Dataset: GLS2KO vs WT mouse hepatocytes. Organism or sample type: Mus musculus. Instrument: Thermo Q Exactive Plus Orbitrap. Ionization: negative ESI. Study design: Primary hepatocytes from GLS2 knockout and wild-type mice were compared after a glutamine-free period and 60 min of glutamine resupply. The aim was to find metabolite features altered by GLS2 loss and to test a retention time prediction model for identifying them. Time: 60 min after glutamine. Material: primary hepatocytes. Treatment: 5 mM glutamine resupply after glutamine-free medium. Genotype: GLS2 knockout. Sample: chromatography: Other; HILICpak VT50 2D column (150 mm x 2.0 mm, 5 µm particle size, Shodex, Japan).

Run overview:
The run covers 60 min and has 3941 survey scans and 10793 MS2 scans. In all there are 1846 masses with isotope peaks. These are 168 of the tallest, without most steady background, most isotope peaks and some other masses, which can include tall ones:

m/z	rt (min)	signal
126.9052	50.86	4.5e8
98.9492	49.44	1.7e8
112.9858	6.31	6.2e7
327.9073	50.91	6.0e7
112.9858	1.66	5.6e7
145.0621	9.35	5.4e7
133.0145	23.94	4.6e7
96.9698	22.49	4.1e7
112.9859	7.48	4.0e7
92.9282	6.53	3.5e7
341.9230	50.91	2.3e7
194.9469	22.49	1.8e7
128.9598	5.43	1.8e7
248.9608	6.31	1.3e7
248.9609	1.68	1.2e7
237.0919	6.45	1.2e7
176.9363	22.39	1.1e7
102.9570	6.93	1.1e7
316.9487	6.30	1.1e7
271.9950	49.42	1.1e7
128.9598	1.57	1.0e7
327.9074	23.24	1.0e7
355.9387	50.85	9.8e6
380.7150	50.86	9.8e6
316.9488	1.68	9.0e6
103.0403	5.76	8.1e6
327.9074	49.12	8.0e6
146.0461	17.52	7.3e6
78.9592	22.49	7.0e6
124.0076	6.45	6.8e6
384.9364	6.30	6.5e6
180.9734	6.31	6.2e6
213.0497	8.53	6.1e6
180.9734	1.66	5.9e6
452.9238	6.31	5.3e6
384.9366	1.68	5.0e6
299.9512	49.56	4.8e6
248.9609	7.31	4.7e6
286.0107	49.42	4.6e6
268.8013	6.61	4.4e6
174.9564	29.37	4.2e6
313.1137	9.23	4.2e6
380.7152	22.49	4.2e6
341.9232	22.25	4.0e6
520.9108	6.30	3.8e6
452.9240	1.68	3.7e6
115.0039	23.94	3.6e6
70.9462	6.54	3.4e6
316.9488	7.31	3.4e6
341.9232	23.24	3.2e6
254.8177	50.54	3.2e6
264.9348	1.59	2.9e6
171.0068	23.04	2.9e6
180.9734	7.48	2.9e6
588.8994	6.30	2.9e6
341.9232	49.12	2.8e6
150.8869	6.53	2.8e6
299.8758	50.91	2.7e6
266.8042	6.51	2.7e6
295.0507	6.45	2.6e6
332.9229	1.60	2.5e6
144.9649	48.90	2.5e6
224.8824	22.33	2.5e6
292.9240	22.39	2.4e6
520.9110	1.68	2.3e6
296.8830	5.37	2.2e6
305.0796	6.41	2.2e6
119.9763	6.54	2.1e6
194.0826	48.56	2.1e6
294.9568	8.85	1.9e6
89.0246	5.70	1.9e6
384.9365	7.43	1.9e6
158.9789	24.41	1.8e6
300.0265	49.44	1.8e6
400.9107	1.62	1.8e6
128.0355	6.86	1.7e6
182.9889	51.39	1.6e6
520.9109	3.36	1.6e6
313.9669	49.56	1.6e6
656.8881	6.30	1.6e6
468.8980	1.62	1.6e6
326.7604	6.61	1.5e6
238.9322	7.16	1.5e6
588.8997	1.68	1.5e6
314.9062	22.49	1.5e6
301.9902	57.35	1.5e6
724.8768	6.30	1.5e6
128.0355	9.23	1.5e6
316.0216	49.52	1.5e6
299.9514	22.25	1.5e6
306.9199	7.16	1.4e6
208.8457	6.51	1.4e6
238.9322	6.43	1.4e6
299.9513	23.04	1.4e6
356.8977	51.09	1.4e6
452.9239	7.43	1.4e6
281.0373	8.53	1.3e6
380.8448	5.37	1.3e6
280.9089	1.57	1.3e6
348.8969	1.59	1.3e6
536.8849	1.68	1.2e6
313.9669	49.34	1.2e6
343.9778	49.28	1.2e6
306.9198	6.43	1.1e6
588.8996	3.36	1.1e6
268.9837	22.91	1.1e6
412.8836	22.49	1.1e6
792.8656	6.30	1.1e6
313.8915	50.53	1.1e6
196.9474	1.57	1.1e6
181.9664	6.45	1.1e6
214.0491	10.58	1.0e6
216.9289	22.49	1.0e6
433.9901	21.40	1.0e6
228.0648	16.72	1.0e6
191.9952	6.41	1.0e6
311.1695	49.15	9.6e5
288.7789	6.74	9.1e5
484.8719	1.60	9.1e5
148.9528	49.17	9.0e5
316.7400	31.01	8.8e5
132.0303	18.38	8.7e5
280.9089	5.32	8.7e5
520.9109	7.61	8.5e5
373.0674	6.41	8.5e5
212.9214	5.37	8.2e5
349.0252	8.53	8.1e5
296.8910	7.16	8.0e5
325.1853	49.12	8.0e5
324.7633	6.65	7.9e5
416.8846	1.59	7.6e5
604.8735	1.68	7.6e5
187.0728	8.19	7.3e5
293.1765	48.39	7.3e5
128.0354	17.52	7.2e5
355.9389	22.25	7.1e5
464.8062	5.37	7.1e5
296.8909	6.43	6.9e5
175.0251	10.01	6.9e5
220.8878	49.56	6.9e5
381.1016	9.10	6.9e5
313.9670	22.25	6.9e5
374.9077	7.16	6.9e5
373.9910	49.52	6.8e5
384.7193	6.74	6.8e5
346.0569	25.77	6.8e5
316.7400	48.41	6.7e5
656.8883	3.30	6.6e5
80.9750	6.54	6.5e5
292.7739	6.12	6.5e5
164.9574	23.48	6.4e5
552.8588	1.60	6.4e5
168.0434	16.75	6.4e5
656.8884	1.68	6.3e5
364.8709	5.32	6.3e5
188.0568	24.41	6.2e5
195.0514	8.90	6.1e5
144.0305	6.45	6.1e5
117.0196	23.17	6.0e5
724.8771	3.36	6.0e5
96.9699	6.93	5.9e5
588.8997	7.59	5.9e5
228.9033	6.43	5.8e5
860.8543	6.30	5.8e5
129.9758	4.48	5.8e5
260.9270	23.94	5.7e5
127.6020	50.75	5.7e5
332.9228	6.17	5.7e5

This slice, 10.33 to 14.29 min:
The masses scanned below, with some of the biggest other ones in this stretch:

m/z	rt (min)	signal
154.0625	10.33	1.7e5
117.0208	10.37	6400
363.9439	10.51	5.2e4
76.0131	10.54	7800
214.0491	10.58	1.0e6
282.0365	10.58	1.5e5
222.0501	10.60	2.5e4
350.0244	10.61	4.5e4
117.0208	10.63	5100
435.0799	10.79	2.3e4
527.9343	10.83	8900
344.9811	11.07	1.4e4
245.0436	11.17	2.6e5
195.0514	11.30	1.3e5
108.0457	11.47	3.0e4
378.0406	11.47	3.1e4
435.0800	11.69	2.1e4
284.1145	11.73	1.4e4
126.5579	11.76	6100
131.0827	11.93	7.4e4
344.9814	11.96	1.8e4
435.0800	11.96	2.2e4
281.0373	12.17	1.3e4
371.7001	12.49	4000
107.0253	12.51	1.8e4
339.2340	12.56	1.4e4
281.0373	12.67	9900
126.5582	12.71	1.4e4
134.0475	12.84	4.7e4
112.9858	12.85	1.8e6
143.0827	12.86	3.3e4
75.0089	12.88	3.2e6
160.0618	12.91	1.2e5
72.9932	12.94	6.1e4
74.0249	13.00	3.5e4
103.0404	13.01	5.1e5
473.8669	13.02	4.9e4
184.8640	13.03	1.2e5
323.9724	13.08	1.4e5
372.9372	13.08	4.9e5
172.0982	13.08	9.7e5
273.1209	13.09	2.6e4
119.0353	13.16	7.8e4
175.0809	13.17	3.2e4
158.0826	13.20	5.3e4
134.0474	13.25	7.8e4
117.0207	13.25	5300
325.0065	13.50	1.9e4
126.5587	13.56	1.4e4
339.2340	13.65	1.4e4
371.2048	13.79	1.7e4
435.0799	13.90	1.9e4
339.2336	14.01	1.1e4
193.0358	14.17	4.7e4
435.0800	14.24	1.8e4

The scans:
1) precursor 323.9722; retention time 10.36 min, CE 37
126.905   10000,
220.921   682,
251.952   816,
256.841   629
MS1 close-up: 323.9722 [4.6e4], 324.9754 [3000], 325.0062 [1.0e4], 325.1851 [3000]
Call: Likely inorganic or metal-containing ion. (p = 0.65)

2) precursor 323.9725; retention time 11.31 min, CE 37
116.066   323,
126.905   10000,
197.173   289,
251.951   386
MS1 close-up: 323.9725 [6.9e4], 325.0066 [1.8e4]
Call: Likely inorganic or metal-containing ion. (p = 0.65)

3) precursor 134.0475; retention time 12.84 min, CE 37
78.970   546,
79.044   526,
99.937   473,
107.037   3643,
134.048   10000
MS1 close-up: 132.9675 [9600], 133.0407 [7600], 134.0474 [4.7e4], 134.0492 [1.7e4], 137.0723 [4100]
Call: Likely formula C5H5N5 ([M-H]-, ion C5H4N5-). (p = 0.96).
Candidates for C5H5N5 [M-H]-, with the chance of each: Adenine, Nc1nc[nH]c2ncnc1-2 49%; 1H-Pyrazolo[3,4-d]pyrimidin-4-amine, Nc1ncnc2[nH]ncc12 4%; other 47%
Fragment ions: 134.048: C5H4N5- precursor; 107.037: C4H3N4- (loss of HCN)

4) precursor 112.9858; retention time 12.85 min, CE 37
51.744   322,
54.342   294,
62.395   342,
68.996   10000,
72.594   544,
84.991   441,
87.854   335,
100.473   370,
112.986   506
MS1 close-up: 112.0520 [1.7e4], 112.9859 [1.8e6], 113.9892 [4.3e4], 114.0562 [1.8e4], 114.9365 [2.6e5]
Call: Tentatively Trifluoroacetic acid, O=C(O)C(F)(F)F or a related isomer (C2HF3O2, [M-H]-). (p = 0.52). Likely class: Carboxylic acids and derivatives.
Candidates for C2HF3O2 [M-H]-, with the chance of each: Trifluoroacetic acid, O=C(O)C(F)(F)F 48%; other 52%
Fragment ions: 112.986: C2F3O2- precursor; 84.991: CF3O- (loss of CO); 68.996: CF3- (loss of CO2)

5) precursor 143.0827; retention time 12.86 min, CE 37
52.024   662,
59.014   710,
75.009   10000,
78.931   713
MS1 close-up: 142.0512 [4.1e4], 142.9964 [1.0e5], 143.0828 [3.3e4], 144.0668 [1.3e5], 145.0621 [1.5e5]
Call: Ion formula probably C6H11N2O2-. Much of the strong signal is not assigned to this ion. The spectrum may be mixed.

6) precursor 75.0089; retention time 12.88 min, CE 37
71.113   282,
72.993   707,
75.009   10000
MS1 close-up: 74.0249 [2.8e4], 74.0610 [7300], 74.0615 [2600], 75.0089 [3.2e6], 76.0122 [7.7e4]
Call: Composition C2H3O3-; not identified further. This scan alone may not settle the call.

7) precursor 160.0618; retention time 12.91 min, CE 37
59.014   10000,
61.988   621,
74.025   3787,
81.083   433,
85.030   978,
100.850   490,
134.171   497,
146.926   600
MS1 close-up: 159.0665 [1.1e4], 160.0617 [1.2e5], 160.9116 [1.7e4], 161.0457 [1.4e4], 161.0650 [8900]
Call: Composition C6H10NO4-; not identified further. (p = 1.00).
Fragment ions: 85.030: C4H5O2- (loss of C2H5NO2); 74.025: C2H4NO2- (loss of C4H6O2); 59.014: C2H3O2-

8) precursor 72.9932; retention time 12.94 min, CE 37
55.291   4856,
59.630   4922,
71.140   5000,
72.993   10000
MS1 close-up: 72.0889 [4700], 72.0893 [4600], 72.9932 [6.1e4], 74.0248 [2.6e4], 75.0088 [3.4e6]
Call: Ion formula probably C2HO3-. May be an in-source fragment. Much of the strong signal is not assigned to this ion.

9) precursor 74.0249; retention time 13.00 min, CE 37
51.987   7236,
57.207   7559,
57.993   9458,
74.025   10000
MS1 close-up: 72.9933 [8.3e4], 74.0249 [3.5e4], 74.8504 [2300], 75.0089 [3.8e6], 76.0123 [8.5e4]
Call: Likely formula C2H5NO2 ([M-H]-, ion C2H4NO2-).

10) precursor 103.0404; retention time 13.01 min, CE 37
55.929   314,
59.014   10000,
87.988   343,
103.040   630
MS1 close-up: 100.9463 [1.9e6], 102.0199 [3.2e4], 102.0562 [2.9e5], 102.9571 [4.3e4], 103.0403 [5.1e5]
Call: Composition C4H7O3-; not identified further. (p = 1.00).
Fragment ions: 103.040: C4H7O3- precursor; 59.014: C2H3O2- (loss of C2H4O)

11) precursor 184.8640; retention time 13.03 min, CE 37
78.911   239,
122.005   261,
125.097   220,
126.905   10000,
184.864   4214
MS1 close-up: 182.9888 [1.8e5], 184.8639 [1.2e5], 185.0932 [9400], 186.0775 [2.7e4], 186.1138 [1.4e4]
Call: Likely inorganic or metal-containing ion. (p = 0.65)

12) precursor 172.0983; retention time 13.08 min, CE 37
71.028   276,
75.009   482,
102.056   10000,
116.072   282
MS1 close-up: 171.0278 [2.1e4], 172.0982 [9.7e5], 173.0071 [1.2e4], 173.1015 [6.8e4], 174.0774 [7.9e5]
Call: Likely formula C8H15NO3 ([M-H]-, ion C8H14NO3-). (p = 0.98).
Fragment ions: 102.056: C4H8NO2- (loss of C4H6O); 75.009: C2H3O3- (loss of C6H11N)

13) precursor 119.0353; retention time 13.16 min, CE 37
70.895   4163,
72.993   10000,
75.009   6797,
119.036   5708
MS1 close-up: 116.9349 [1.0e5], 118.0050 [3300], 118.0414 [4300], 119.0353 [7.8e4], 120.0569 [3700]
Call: Composition C4H7O4-; not identified further. (p = 1.00).
Fragment ions: 119.036: C4H7O4- precursor; 75.009: C2H3O3- (loss of C2H4O); 72.993: C2HO3- (loss of C2H6O)

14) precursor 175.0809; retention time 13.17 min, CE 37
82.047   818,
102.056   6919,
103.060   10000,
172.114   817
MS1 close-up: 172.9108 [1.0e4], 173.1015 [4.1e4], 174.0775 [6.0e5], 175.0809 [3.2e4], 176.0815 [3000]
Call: Composition C7H12NO4-; not identified further. What was isolated is the M+1 isotope of that ion.

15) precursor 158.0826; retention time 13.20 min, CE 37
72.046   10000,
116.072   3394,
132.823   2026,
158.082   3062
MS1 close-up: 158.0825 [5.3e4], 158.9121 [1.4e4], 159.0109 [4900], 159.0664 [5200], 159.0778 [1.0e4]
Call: Likely formula C7H13NO3 ([M-H]-, ion C7H12NO3-). (p = 0.92).
Fragment ions: 158.082: C7H12NO3- precursor; 116.072: C5H10NO2- (loss of C2H2O); 72.046: C3H6NO- (loss of C4H6O2)

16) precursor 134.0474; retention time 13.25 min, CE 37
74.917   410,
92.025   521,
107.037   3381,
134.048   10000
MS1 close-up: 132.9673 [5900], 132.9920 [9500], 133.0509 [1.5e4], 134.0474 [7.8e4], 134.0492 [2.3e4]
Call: Likely formula C5H5N5 ([M-H]-, ion C5H4N5-). (p = 0.98).
Candidates for C5H5N5 [M-H]-, with the chance of each: Adenine, Nc1nc[nH]c2ncnc1-2 15%; 1H-Pyrazolo[3,4-d]pyrimidin-4-amine, Nc1ncnc2[nH]ncc12 5%; other 80%
Fragment ions: 134.048: C5H4N5- precursor; 107.037: C4H3N4- (loss of HCN); 92.025: C4H2N3- (loss of CH2N2)

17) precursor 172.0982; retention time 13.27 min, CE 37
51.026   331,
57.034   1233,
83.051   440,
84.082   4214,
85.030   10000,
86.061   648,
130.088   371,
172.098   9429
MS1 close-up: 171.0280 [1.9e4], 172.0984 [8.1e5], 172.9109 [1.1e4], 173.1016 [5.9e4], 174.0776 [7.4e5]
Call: Likely formula C8H15NO3 ([M-H]-, ion C8H14NO3-). (p = 0.99).
Candidates for C8H15NO3 [M-H]-, with the chance of each: CC(C)(C(=O)O)N1CCOCC1 33%; other 67%
Fragment ions: 172.098: C8H14NO3- precursor; 86.061: C4H8NO- (loss of C4H6O2); 85.030: C4H5O2- (loss of C4H9NO); 84.082: C5H10N- (loss of C3H4O3); 83.051: C5H7O- (loss of C3H7NO2); 57.034: C3H5O-

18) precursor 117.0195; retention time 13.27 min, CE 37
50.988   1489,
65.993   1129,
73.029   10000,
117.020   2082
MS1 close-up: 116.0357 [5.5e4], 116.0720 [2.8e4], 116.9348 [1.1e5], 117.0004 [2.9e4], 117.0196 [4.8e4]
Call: Likely formula C4H6O4 ([M-H]-, ion C4H5O4-). (p = 0.95).
Candidates for C4H6O4 [M-H]-, with the chance of each: Succinic acid, O=C(O)CCC(=O)O 37%; Methylmalonic acid, CC(C(=O)O)C(=O)O 5%; other 58%
Fragment ions: 117.020: C4H5O4- precursor; 73.029: C3H5O2- (loss of CO2)

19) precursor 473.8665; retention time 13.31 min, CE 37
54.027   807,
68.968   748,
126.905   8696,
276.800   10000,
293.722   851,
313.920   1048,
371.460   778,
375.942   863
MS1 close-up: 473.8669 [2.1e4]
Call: Likely inorganic or metal-containing ion. (p = 0.65)

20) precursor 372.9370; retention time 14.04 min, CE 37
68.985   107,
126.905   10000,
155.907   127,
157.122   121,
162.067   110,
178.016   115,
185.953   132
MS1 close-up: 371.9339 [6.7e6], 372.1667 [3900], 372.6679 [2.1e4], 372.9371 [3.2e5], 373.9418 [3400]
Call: Likely inorganic or metal-containing ion. (p = 0.65)

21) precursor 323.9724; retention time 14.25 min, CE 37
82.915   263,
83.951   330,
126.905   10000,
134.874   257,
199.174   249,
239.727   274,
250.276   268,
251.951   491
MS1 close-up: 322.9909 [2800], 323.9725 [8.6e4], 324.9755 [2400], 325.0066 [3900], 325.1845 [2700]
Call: Likely inorganic or metal-containing ion. (p = 0.65)

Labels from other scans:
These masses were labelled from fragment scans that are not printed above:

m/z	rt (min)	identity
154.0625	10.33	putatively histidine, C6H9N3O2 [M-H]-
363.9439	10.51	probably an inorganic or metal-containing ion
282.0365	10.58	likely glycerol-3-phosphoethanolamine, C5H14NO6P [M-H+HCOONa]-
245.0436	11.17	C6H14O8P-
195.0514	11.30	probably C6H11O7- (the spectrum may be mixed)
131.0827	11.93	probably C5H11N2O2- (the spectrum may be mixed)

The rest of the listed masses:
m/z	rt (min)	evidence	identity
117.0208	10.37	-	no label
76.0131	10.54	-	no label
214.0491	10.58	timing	probably [M-H]- of the molecule that gives 282.0365 (likely glycerol-3-phosphoethanolamine)
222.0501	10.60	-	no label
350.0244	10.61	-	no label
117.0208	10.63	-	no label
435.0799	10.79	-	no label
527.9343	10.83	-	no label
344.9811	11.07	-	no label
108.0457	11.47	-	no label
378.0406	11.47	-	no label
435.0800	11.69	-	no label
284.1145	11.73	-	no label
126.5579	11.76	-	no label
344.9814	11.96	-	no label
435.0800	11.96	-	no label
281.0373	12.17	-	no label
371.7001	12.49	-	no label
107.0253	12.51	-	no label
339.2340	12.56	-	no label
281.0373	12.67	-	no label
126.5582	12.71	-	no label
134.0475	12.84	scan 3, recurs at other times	probably C5H5N5 [M-H]- (perhaps background, or a peak's tail)
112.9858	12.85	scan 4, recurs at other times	tentatively Trifluoroacetic acid or an isomer, C2HF3O2 [M-H]-, usually a lab contaminant (perhaps background, or a peak's tail)
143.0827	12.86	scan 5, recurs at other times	tentatively C6H11N2O2- (the spectrum may be mixed) (perhaps background, or a peak's tail)
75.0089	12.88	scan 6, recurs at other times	probably C2H3O3- (perhaps background, or a peak's tail)
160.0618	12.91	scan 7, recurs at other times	C6H10NO4- (perhaps background, or a peak's tail)
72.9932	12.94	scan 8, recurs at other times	tentatively C2HO3- (the spectrum may be mixed) (perhaps background, or a peak's tail)
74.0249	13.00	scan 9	probably C2H5NO2 [M-H]-
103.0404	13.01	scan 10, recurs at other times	C4H7O3- (perhaps background, or a peak's tail)
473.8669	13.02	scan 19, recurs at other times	probably an inorganic or metal-containing ion (perhaps background, or a peak's tail)
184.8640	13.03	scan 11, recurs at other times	probably an inorganic or metal-containing ion (perhaps background, or a peak's tail)
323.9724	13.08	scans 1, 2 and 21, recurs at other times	probably an inorganic or metal-containing ion (perhaps background, or a peak's tail)
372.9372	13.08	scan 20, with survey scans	probably an isotope peak of 371.9339
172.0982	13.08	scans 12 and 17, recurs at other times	probably C8H15NO3 [M-H]- (perhaps background, or a peak's tail)
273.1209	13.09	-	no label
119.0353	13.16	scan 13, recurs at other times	C4H7O4- (perhaps background, or a peak's tail)
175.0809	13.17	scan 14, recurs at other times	perhaps an isotope peak of C7H12NO4- (perhaps background, or a peak's tail)
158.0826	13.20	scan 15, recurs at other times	probably C7H13NO3 [M-H]- (perhaps background, or a peak's tail)
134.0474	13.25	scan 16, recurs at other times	probably C5H5N5 [M-H]- (perhaps background, or a peak's tail)
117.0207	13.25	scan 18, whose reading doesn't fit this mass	no label
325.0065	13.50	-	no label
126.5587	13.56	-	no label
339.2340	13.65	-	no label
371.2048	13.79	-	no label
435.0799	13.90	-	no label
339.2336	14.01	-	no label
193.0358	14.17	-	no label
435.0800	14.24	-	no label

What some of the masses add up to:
- At 10.58 min, 2 masses probably come from one molecule, likely glycerol-3-phosphoethanolamine (C5H14NO6P): 282.0365 [M-H+HCOONa]- and 214.0491 [M-H]-.